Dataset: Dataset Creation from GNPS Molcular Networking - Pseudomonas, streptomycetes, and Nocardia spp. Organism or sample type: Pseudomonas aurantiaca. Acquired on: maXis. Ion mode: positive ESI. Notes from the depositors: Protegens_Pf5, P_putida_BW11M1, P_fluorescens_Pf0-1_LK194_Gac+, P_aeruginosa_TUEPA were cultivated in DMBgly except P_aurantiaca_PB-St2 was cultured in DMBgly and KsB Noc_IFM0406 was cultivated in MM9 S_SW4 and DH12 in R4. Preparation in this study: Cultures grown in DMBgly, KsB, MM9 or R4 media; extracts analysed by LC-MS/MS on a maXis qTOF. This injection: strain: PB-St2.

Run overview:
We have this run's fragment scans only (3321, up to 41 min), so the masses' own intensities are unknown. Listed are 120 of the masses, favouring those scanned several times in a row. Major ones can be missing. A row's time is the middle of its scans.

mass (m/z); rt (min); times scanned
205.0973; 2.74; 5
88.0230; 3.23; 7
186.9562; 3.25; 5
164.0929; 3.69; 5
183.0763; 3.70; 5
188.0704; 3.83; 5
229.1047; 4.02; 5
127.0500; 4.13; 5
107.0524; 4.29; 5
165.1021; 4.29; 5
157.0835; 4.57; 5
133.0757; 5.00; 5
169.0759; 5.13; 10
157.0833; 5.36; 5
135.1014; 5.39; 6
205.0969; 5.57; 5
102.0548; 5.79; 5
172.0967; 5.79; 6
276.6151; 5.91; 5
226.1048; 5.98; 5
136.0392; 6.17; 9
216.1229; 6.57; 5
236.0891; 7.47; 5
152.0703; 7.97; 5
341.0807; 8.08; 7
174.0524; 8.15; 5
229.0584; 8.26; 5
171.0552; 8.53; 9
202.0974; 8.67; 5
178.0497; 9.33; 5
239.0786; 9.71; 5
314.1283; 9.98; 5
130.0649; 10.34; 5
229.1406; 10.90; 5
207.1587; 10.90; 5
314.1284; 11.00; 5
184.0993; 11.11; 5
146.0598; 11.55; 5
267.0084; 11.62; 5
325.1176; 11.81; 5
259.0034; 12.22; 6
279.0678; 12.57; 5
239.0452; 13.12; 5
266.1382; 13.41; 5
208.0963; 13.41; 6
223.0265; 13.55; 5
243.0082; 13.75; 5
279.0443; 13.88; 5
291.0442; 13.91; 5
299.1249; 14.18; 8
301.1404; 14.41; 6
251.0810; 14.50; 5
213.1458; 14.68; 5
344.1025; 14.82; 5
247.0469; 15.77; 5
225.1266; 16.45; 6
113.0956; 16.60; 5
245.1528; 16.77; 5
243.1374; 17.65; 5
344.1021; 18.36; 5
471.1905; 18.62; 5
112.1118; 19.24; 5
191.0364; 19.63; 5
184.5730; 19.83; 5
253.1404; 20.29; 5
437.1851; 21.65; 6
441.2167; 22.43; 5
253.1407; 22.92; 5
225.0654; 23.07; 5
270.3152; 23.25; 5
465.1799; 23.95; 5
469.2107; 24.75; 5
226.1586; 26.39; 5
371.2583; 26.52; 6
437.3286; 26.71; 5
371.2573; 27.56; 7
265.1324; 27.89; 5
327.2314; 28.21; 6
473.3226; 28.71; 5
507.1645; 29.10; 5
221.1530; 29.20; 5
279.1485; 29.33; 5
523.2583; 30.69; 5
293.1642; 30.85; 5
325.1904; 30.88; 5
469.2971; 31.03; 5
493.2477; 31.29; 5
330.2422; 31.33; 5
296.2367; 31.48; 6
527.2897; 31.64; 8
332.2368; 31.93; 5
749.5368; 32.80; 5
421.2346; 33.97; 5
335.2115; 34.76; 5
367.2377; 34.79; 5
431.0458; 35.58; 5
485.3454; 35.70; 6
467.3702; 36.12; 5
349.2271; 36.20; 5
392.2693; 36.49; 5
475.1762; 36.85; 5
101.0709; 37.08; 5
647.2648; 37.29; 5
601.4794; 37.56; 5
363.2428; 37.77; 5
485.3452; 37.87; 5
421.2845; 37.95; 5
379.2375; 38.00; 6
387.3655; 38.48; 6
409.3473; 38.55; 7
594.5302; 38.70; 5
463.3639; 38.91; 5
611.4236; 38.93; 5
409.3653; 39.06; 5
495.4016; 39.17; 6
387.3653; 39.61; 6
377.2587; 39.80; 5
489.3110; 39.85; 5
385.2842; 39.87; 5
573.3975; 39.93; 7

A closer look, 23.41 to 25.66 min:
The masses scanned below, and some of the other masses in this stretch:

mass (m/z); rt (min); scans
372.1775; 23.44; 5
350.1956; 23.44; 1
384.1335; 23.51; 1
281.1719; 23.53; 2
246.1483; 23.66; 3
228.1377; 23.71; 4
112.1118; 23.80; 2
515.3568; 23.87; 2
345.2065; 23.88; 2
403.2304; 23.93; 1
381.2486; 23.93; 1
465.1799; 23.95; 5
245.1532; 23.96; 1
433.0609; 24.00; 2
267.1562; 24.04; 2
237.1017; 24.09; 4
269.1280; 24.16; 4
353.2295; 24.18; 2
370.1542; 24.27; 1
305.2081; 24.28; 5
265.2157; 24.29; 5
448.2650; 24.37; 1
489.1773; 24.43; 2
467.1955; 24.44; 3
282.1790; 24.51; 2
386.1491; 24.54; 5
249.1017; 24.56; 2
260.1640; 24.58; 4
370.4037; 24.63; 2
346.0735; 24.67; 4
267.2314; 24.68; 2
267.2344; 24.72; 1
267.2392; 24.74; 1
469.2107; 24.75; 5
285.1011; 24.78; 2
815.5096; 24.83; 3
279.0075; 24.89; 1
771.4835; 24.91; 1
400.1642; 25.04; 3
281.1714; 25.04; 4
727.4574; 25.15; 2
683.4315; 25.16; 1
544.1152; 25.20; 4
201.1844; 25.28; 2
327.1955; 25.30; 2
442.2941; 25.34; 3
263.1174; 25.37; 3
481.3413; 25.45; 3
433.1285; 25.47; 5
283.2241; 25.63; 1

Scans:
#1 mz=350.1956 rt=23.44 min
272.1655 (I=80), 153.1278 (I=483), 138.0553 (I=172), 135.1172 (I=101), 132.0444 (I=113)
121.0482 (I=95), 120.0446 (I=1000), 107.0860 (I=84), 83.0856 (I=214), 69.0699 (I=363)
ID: Ion formula probably C19H28NO5+.
Peak assignments:
- 69.0699 C5H9+
- 83.0856 C6H11+
- 107.0860 C8H11+
- 120.0446 C7H6NO+
- 132.0444 C8H6NO+
- 135.1172 C10H15+
- 138.0553 C7H8NO2+
- 153.1278 C10H17O+
- 272.1655 C17H22NO2+ loss of C2H6O3

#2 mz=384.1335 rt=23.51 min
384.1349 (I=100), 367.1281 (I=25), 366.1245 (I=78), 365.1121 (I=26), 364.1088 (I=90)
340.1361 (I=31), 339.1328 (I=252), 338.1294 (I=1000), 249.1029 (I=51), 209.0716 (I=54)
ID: Likely formula C23H17N3O3 ([M+H]+, ion C23H18N3O3+).
Peak assignments:
- 209.0716 C13H9N2O+
- 249.1029 C16H13N2O+
- 338.1294 C22H16N3O+ loss of CH2O2
- 366.1245 C23H16N3O2+ loss of H2O
- 384.1349 C23H18N3O3+ precursor

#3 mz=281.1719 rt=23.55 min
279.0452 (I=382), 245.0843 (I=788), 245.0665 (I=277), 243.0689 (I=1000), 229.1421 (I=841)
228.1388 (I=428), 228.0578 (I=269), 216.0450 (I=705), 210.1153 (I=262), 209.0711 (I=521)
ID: No annotation.

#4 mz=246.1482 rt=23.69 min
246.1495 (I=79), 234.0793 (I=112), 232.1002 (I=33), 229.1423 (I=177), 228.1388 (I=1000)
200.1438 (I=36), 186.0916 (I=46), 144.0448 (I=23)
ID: Likely formula C15H19NO2 ([M+H]+, ion C15H20NO2+).
Peak assignments:
- 186.0916 C12H12NO+ loss of C3H8O
- 228.1388 C15H18NO+ loss of H2O
- 246.1495 C15H20NO2+ precursor

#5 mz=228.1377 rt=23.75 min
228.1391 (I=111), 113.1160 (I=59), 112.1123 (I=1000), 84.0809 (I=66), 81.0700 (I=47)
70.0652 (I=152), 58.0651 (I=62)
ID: Ion formula probably C15H18NO+.
Peak assignments:
- 58.0651 C3H8N+
- 70.0652 C4H8N+
- 81.0700 C6H9+
- 84.0809 C5H10N+
- 112.1123 C7H14N+
- 228.1391 C15H18NO+ precursor

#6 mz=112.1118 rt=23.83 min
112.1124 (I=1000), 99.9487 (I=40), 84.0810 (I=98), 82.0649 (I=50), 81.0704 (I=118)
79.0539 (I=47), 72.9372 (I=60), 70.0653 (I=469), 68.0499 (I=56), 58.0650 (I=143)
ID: Likely formula C7H13N ([M+H]+, ion C7H14N+).
Peak assignments:
- 58.0650 C3H8N+ loss of C4H6
- 68.0499 C4H6N+ loss of C3H8
- 70.0653 C4H8N+ loss of C3H6
- 81.0704 C6H9+ loss of CH5N
- 82.0649 C5H8N+ loss of C2H6
- 84.0810 C5H10N+ loss of C2H4
- 112.1124 C7H14N+ precursor

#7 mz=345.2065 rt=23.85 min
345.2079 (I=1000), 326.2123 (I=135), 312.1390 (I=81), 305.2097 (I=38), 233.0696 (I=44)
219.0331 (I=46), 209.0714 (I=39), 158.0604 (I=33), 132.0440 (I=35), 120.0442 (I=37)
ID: Ion formula probably C16H34NaO4S+. Another ion of the same compound would help confirm this.

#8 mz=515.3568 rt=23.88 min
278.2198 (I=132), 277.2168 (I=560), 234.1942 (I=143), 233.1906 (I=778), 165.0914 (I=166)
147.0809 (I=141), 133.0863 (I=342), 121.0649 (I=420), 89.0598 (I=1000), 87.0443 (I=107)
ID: Tentatively CC(C)(C)CC(C)(C)c1ccc(OCCOCCOCCOCCOCCOCCOCCO)cc1 (C28H50O8, [M+H]+).
Peak assignments:
- 87.0443 C4H7O2+
- 121.0649 C8H9O+
- 147.0809 C10H11O+
- 165.0914 C10H13O2+
- 233.1906 C16H25O+
- 277.2168 C18H29O2+
Possible structures for C28H50O8 [M+H]+ (probability):
- 0.70 CC(C)(C)CC(C)(C)c1ccc(OCCOCCOCCOCCOCCOCCOCCO)cc1
- 0.30 none of these

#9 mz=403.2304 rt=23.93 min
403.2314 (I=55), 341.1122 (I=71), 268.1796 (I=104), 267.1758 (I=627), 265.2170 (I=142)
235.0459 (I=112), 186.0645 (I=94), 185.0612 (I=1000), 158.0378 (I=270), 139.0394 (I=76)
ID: Ion formula probably C19H40NaO3S2+.
Peak assignments:
- 267.1758 C14H28NaOS+
- 403.2314 C19H40NaO3S2+ precursor

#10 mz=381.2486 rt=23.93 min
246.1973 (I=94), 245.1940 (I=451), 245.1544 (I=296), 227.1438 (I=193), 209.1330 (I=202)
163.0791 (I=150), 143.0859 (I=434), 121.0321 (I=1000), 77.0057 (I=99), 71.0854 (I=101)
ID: By mass alone: 143.0859 C11H11+, 71.0854 C5H11+.

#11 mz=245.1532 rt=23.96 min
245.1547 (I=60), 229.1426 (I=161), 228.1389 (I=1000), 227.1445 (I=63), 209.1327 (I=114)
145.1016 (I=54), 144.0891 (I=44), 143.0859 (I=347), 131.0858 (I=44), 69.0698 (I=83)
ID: Ion formula probably C16H21O2+. Much of the strong signal is not assigned to this ion.

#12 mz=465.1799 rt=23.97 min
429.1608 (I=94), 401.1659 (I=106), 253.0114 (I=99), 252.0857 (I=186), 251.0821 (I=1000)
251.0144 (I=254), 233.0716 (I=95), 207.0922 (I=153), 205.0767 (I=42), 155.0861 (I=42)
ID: Candidate ion formulas, none certain: C21H29N4O6S+, score 0.10. Mass differences fit CH2O2 + H2O to 401.1659.

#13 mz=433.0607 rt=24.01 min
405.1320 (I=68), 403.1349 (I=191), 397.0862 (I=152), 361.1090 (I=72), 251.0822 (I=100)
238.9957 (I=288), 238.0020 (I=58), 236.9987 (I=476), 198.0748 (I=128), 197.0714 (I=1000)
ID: Candidate ion formulas, none certain: C17H16ClF2N2O7+, score 0.18. Mass differences fit HCl to 397.0862.

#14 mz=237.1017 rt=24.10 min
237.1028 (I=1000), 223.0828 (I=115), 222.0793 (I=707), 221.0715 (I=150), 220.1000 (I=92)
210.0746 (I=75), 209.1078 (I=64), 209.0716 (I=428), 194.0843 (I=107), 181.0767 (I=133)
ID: Composition C15H13N2O+; not identified further.
Peak assignments:
- 181.0767 C12H9N2+ loss of C3H4O
- 194.0843 C13H10N2+•
- 209.0716 C13H9N2O+ loss of C2H4
- 209.1078 C14H13N2+ loss of CO
- 220.1000 C15H12N2+•
- 221.0715 C14H9N2O+ loss of CH4
- 222.0793 C14H10N2O+•
- 237.1028 C15H13N2O+ precursor

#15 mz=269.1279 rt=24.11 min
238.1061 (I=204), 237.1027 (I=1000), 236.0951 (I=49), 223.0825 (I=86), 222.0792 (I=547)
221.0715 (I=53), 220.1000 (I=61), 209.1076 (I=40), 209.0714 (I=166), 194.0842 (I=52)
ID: Likely formula C16H16N2O2 ([M+H]+, ion C16H17N2O2+).
Peak assignments:
- 209.0714 C13H9N2O+ loss of C3H8O
- 209.1076 C14H13N2+ loss of C2H4O2
- 221.0715 C14H9N2O+
- 222.0792 C14H10N2O+•
- 237.1027 C15H13N2O+ loss of CH4O

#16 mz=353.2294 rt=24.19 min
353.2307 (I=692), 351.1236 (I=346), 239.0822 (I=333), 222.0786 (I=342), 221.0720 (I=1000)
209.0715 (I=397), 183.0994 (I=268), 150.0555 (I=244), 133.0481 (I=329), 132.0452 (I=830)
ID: Reads as calcium adduct ion (CaC18H37N2S+).

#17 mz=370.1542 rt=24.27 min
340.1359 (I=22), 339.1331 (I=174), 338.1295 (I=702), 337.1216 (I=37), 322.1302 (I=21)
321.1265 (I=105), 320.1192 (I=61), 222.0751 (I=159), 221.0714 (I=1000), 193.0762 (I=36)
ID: Ion formula probably C23H20N3O2+.
Peak assignments:
- 221.0714 C14H9N2O+
- 320.1192 C22H14N3+
- 321.1265 C22H15N3+•
- 338.1295 C22H16N3O+ loss of CH4O

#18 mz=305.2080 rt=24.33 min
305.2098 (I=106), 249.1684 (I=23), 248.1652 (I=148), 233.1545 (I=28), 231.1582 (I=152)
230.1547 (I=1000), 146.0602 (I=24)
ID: No annotation.

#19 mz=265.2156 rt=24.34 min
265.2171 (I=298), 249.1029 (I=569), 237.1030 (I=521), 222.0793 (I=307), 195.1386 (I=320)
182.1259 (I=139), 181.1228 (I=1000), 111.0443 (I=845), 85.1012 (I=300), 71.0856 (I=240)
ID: Tentatively Resorstatin, CCCCCCc1c(O)cc(CCCCC)cc1O (C17H28O2, [M+H]+). A better scan would help confirm this.
Peak assignments:
- 71.0856 C5H11+
- 85.1012 C6H13+
- 111.0443 C6H7O2+
- 181.1228 C11H17O2+ loss of C6H12
- 195.1386 C12H19O2+ loss of C5H10
- 265.2171 C17H29O2+ precursor
Possible structures for C17H28O2 [M+H]+ (probability):
- 0.53 Resorstatin, CCCCCCc1c(O)cc(CCCCC)cc1O
- 0.03 4-hexyl-5-pentylbenzene-1,2-diol, CCCCCCc1cc(O)c(O)cc1CCCCC
- 0.44 none of these

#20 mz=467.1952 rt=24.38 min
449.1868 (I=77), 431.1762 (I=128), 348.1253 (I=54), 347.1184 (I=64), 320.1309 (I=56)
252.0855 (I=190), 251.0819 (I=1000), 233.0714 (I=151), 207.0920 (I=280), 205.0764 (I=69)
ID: Ion formula probably C29H27N2O4+.
Peak assignments:
- 205.0764 C14H9N2+
- 207.0920 C14H11N2+
- 233.0714 C15H9N2O+
- 251.0819 C15H11N2O2+
- 347.1184 C24H15N2O+
- 348.1253 C21H18NO4+
- 431.1762 C29H23N2O2+ loss of 2 H2O
- 449.1868 C29H25N2O3+ loss of H2O

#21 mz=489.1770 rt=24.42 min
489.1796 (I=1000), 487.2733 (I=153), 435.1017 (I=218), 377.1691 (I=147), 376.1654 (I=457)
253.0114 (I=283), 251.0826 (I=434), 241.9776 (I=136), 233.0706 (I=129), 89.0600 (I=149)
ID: By mass alone: 89.0600 C4H9O2+.

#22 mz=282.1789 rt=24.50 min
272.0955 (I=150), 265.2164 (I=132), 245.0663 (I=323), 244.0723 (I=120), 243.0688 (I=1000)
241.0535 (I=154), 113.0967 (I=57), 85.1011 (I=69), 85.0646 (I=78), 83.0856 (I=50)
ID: By mass alone: 113.0967 C7H13O+, 85.1011 C6H13+, 83.0856 C6H11+.

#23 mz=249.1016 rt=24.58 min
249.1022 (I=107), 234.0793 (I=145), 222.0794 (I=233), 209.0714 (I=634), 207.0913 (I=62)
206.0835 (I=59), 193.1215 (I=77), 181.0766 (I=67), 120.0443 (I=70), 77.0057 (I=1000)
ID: Candidate ion formulas, none certain: C8H17N4O3S+, score 0.11.

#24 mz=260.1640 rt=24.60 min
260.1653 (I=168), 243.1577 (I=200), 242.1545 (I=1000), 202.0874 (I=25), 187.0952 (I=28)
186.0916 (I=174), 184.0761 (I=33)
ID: Likely formula C16H21NO2 ([M+H]+, ion C16H22NO2+).
Peak assignments:
- 186.0916 C12H12NO+ loss of C4H10O
- 242.1545 C16H20NO+ loss of H2O
- 260.1653 C16H22NO2+ precursor

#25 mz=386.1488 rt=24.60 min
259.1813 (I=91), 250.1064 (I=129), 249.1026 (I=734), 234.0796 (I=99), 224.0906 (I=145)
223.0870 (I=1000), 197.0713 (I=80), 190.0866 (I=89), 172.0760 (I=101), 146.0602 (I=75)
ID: Reads as calcium adduct ion (CaC16H28NO7+).

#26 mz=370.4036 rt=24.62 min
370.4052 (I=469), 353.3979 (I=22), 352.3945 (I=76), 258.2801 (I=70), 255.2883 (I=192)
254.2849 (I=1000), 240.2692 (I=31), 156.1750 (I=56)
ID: Likely formula C24H51NO ([M+H]+, ion C24H52NO+).
Peak assignments:
- 156.1750 C10H22N+
- 254.2849 C17H36N+
- 258.2801 C16H36NO+
- 352.3945 C24H50N+ loss of H2O
- 370.4052 C24H52NO+ precursor
Possible structures for C24H51NO [M+H]+ (probability):
- 0.16 N,N-dioctyloctan-1-amine oxide, CCCCCCCC[N+]([O-])(CCCCCCCC)CCCCCCCC (in silico)
- 0.84 none of these

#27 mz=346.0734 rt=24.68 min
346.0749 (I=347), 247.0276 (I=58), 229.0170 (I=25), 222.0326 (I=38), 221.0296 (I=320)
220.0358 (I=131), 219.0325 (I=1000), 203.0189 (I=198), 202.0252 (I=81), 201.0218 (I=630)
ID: Reads as metal adduct ion.

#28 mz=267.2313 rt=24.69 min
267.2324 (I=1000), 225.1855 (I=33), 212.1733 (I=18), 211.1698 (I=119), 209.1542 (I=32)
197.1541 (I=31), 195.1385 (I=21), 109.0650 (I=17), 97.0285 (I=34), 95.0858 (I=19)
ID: Likely formula C17H30O2 ([M+H]+, ion C17H31O2+).
Peak assignments:
- 95.0858 C7H11+
- 97.0285 C5H5O2+
- 109.0650 C7H9O+
- 195.1385 C12H19O2+ loss of C5H12
- 197.1541 C12H21O2+ loss of C5H10
- 209.1542 C13H21O2+ loss of C4H10
- 211.1698 C13H23O2+ loss of C4H8
- 225.1855 C14H25O2+ loss of C3H6
- 267.2324 C17H31O2+ precursor

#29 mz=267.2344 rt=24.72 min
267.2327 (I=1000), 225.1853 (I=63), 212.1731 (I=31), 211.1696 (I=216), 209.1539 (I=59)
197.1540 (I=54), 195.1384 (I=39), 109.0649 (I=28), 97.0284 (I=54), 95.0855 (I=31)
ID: Not annotated.

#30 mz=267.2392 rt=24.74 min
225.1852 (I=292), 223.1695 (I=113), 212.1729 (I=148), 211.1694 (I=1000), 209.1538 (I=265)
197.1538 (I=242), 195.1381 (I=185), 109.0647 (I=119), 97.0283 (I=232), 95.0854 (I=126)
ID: No annotation.

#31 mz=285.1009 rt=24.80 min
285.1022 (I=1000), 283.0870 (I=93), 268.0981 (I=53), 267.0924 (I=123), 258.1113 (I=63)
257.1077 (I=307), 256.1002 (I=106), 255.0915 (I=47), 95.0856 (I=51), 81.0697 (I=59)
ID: Likely formula C19H12N2O ([M+H]+, ion C19H13N2O+).
Peak assignments:
- 255.0915 C18H11N2+ loss of CH2O
- 256.1002 C18H12N2+•
- 257.1077 C18H13N2+ loss of CO
- 267.0924 C19H11N2+ loss of H2O
- 285.1022 C19H13N2O+ precursor
Possible structures for C19H12N2O [M+H]+ (probability):
- 0.06 5,12-dihydroindolo[2,3-a]acridin-13-one, O=c1c2ccccc2[nH]c2ccc3c4ccccc4[nH]c3c12
- 0.05 5,8-dihydroindolo[3,2-a]acridin-13-one, O=c1c2ccccc2[nH]c2ccc3[nH]c4ccccc4c3c12
- 0.89 none of these

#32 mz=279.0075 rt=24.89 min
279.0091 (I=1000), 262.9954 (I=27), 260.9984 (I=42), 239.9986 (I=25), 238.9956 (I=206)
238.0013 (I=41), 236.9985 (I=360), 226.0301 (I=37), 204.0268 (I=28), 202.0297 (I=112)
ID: Likely formula C13H8Cl2N2O ([M+H]+, ion C13H9Cl2N2O+).
Peak assignments:
- 202.0297 C11H7ClN2+•
- 226.0301 C13H7ClN2+•
- 236.9985 C11H7Cl2N2+ loss of C2H2O
- 260.9984 C13H7Cl2N2+ loss of H2O
- 279.0091 C13H9Cl2N2O+ precursor

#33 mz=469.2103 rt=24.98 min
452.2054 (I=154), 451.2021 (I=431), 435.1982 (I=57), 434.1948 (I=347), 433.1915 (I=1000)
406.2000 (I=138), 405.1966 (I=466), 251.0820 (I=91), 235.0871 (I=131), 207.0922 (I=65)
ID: Likely formula C29H28N2O4 ([M+H]+, ion C29H29N2O4+).
Peak assignments:
- 207.0922 C14H11N2+
- 235.0871 C15H11N2O+
- 251.0820 C15H11N2O2+
- 405.1966 C28H25N2O+ loss of CH2O2 + H2O
- 433.1915 C29H25N2O2+ loss of 2 H2O
- 451.2021 C29H27N2O3+ loss of H2O

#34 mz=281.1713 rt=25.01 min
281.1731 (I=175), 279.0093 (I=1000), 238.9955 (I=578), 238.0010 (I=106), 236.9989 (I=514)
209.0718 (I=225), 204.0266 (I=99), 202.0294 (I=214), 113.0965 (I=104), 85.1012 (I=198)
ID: Ion formula probably C14H26NaO4+. The call may need more than this one scan. Much of the strong signal is not assigned to this ion.

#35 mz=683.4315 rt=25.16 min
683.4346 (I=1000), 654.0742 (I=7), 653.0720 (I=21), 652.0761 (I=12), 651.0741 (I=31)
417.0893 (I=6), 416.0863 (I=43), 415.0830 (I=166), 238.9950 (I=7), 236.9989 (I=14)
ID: Ion formula probably C35H64NaO11+. Another ion of the same compound would help confirm this.

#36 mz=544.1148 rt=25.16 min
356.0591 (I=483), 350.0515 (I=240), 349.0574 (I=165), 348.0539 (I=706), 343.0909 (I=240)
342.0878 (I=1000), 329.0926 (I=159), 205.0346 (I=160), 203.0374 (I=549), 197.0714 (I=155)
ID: Candidate ion formulas, none certain: C17H27N3O15P+, score 0.10.

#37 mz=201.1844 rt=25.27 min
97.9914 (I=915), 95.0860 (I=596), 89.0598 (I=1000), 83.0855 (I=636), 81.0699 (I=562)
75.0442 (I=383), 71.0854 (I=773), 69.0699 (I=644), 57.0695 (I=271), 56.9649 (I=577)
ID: Composition C12H25O2+; not identified further.
Peak assignments:
- 57.0695 C4H9+
- 69.0699 C5H9+
- 71.0854 C5H11+
- 75.0442 C3H7O2+
- 81.0699 C6H9+
- 83.0855 C6H11+
- 95.0860 C7H11+

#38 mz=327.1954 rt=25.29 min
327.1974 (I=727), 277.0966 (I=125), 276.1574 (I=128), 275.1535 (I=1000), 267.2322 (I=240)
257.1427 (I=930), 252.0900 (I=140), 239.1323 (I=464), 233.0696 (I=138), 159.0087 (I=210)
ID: Unassigned.

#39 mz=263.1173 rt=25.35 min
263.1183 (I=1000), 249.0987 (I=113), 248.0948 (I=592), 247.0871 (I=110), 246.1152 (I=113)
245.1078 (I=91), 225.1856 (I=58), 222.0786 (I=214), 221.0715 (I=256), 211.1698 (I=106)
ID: Likely formula C17H14N2O ([M+H]+, ion C17H15N2O+).
Peak assignments:
- 221.0715 C14H9N2O+ loss of C3H6
- 222.0786 C14H10N2O+•
- 245.1078 C17H13N2+ loss of H2O
- 246.1152 C17H14N2+•
- 247.0871 C16H11N2O+ loss of CH4
- 248.0948 C16H12N2O+•
- 263.1183 C17H15N2O+ precursor

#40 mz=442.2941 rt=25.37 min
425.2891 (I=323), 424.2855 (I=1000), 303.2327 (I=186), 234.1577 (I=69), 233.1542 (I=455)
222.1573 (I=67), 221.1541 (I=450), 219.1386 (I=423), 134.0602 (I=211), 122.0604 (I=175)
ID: Likely formula C27H39NO4 ([M+H]+, ion C27H40NO4+).
Peak assignments:
- 122.0604 C7H8NO+
- 134.0602 C8H8NO+
- 219.1386 C14H19O2+
- 221.1541 C14H21O2+
- 233.1542 C15H21O2+
- 303.2327 C20H31O2+
- 424.2855 C27H38NO3+ loss of H2O

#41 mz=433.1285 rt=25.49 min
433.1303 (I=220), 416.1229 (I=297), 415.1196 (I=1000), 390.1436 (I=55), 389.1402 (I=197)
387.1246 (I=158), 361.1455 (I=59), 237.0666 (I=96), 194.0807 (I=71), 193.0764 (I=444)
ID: Candidate ion formulas, none certain: C17H25N2O9S+, score 0.09. Mass differences fit H2O to 415.1196, CO2 to 389.1402, CH2O2 to 387.1246.

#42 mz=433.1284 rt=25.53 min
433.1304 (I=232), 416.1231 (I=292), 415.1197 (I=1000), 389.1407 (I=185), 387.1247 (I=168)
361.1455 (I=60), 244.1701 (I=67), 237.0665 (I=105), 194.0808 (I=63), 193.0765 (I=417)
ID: Candidate ion formulas, none certain: C17H25N2O9S+, score 0.08. Mass differences fit H2O to 415.1197, CO2 to 389.1407, CH2O2 to 387.1247.

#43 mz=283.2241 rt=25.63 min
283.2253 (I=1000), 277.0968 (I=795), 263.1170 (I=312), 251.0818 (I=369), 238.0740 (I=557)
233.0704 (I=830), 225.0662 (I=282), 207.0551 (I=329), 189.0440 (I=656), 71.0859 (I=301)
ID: By mass alone: 71.0859 C5H11+.

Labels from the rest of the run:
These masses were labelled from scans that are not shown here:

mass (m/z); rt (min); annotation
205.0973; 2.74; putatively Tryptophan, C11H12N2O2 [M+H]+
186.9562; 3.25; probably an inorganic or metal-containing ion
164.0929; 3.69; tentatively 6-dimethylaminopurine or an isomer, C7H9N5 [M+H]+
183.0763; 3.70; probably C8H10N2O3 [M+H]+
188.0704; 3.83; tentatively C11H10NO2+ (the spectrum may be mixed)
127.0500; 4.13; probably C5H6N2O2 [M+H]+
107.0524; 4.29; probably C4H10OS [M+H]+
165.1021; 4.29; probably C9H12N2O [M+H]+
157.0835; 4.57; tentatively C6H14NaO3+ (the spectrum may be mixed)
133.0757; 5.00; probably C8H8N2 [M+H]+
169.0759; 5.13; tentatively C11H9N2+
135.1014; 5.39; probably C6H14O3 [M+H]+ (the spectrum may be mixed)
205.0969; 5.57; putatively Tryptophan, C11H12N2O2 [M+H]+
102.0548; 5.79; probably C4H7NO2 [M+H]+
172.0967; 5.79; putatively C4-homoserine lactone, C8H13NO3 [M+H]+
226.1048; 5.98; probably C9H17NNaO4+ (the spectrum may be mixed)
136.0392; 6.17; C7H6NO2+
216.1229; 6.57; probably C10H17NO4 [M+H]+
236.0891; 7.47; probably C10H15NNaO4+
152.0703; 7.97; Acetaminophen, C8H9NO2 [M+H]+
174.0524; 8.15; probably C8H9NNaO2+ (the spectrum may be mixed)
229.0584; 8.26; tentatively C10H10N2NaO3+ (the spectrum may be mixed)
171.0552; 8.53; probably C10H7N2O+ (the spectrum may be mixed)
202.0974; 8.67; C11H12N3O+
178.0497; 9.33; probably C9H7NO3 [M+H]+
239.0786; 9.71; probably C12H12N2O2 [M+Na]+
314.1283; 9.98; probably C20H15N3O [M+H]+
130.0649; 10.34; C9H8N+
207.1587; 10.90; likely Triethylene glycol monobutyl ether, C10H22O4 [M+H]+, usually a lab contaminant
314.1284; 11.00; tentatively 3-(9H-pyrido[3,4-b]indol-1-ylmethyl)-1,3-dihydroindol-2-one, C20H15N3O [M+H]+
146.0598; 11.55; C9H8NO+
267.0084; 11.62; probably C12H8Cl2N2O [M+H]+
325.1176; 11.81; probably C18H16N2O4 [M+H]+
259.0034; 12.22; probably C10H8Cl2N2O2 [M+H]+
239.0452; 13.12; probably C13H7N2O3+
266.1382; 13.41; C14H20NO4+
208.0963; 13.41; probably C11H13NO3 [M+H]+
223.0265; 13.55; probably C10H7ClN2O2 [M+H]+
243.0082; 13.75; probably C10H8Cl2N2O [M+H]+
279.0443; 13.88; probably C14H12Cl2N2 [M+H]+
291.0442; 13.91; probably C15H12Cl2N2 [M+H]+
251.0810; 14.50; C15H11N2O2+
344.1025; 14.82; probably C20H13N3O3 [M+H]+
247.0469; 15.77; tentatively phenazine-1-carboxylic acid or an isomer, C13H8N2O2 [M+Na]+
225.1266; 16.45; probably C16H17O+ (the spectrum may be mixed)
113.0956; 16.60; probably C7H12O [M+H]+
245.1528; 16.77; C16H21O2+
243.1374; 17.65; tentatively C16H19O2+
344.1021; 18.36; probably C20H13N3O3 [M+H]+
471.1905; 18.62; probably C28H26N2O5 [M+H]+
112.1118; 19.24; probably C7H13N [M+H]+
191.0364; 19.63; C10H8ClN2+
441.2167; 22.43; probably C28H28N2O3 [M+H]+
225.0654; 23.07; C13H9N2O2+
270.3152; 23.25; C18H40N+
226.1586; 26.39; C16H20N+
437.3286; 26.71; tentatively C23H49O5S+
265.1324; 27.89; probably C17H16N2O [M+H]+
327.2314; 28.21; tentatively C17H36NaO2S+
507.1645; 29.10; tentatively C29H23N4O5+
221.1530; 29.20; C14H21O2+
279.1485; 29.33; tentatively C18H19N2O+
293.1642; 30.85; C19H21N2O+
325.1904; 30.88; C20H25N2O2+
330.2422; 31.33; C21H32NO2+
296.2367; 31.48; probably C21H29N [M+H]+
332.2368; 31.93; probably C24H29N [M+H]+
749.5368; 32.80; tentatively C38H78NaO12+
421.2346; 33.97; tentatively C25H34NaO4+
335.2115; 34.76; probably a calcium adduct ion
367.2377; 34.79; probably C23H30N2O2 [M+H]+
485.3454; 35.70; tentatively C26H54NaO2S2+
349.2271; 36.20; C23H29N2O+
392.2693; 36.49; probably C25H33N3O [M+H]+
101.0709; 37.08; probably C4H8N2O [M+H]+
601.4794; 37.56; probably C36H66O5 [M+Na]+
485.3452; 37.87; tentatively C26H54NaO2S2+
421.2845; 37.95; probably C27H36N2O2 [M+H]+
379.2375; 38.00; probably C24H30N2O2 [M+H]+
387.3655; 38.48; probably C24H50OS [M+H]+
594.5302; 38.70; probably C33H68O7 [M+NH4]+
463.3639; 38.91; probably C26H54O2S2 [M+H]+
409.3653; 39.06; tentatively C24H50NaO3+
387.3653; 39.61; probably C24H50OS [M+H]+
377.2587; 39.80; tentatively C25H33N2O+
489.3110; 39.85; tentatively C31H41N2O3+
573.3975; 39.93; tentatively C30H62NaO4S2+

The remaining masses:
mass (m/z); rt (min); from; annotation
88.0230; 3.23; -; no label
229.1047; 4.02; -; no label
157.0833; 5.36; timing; probably [M+Na]+ of the molecule that gives 135.1014 (C6H14O3)
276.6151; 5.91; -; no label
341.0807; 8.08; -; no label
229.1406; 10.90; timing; probably [M+Na]+ of the molecule that gives 207.1587 (likely Triethylene glycol monobutyl ether), usually a lab contaminant
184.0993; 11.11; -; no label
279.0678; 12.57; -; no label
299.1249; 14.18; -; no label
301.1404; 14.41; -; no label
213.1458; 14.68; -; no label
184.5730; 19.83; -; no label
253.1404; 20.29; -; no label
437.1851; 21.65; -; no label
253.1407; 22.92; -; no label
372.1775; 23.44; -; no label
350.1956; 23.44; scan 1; tentatively C19H28NO5+
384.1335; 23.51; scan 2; probably C23H17N3O3 [M+H]+
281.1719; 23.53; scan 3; no label
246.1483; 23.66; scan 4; probably C15H19NO2 [M+H]+
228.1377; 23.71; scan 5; tentatively C15H18NO+
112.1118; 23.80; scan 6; probably C7H13N [M+H]+
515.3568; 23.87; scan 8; tentatively CC(C)(C)CC(C)(C)c1ccc(OCCOCCOCCOCCOCCOCCOCCO)cc1, C28H50O8 [M+H]+, usually a lab contaminant
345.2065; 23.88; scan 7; tentatively C16H34NaO4S+
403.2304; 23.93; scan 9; tentatively C19H40NaO3S2+
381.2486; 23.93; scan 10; no label
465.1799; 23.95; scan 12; no label
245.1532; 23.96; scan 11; tentatively C16H21O2+ (the spectrum may be mixed)
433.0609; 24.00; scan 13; no label
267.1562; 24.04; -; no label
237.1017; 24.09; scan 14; C15H13N2O+
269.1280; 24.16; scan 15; probably C16H16N2O2 [M+H]+
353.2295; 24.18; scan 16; probably a calcium adduct ion
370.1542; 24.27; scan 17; tentatively C23H20N3O2+
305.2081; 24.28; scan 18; no label
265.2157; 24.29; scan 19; tentatively Resorstatin, C17H28O2 [M+H]+
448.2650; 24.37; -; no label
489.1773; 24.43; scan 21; no label
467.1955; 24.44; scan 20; tentatively C29H27N2O4+
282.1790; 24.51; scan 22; no label
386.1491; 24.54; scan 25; probably a calcium adduct ion
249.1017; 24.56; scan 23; no label
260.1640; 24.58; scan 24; probably C16H21NO2 [M+H]+
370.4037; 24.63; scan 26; probably C24H51NO [M+H]+
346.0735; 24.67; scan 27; probably a metal adduct ion
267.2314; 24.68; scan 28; probably C17H30O2 [M+H]+
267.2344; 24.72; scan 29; no label
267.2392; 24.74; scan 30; no label
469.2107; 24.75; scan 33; probably C29H28N2O4 [M+H]+
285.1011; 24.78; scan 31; probably C19H12N2O [M+H]+
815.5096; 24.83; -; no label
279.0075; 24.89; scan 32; probably C13H8Cl2N2O [M+H]+
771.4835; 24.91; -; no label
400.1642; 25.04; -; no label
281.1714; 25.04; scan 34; tentatively C14H26NaO4+ (the spectrum may be mixed)
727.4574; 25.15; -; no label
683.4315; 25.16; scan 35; tentatively C35H64NaO11+
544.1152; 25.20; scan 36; no label
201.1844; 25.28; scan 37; C12H25O2+
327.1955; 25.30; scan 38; no label
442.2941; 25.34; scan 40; probably C27H39NO4 [M+H]+
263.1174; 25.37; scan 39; probably C17H14N2O [M+H]+
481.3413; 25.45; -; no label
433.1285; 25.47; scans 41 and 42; no label
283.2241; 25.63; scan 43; no label
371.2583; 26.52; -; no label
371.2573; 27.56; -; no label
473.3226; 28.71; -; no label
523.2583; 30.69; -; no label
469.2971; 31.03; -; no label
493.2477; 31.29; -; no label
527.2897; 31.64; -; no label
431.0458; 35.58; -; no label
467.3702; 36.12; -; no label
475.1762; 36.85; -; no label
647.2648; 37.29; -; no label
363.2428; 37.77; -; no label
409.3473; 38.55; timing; probably [M+Na]+ of the molecule that gives 387.3655 (C24H50OS)
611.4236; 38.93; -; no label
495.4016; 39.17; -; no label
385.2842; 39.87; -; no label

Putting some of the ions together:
- At 5.39 min, 2 masses probably come from one molecule, C6H14O3: 135.1014 [M+H]+ and 157.0833 [M+Na]+.
- At 10.90 min, 2 masses probably come from one molecule, likely Triethylene glycol monobutyl ether (C10H22O4), usually a lab contaminant: 207.1587 [M+H]+ and 229.1406 [M+Na]+.
- At 38.48 min, 2 masses probably come from one molecule, C24H50OS: 387.3655 [M+H]+ and 409.3473 [M+Na]+.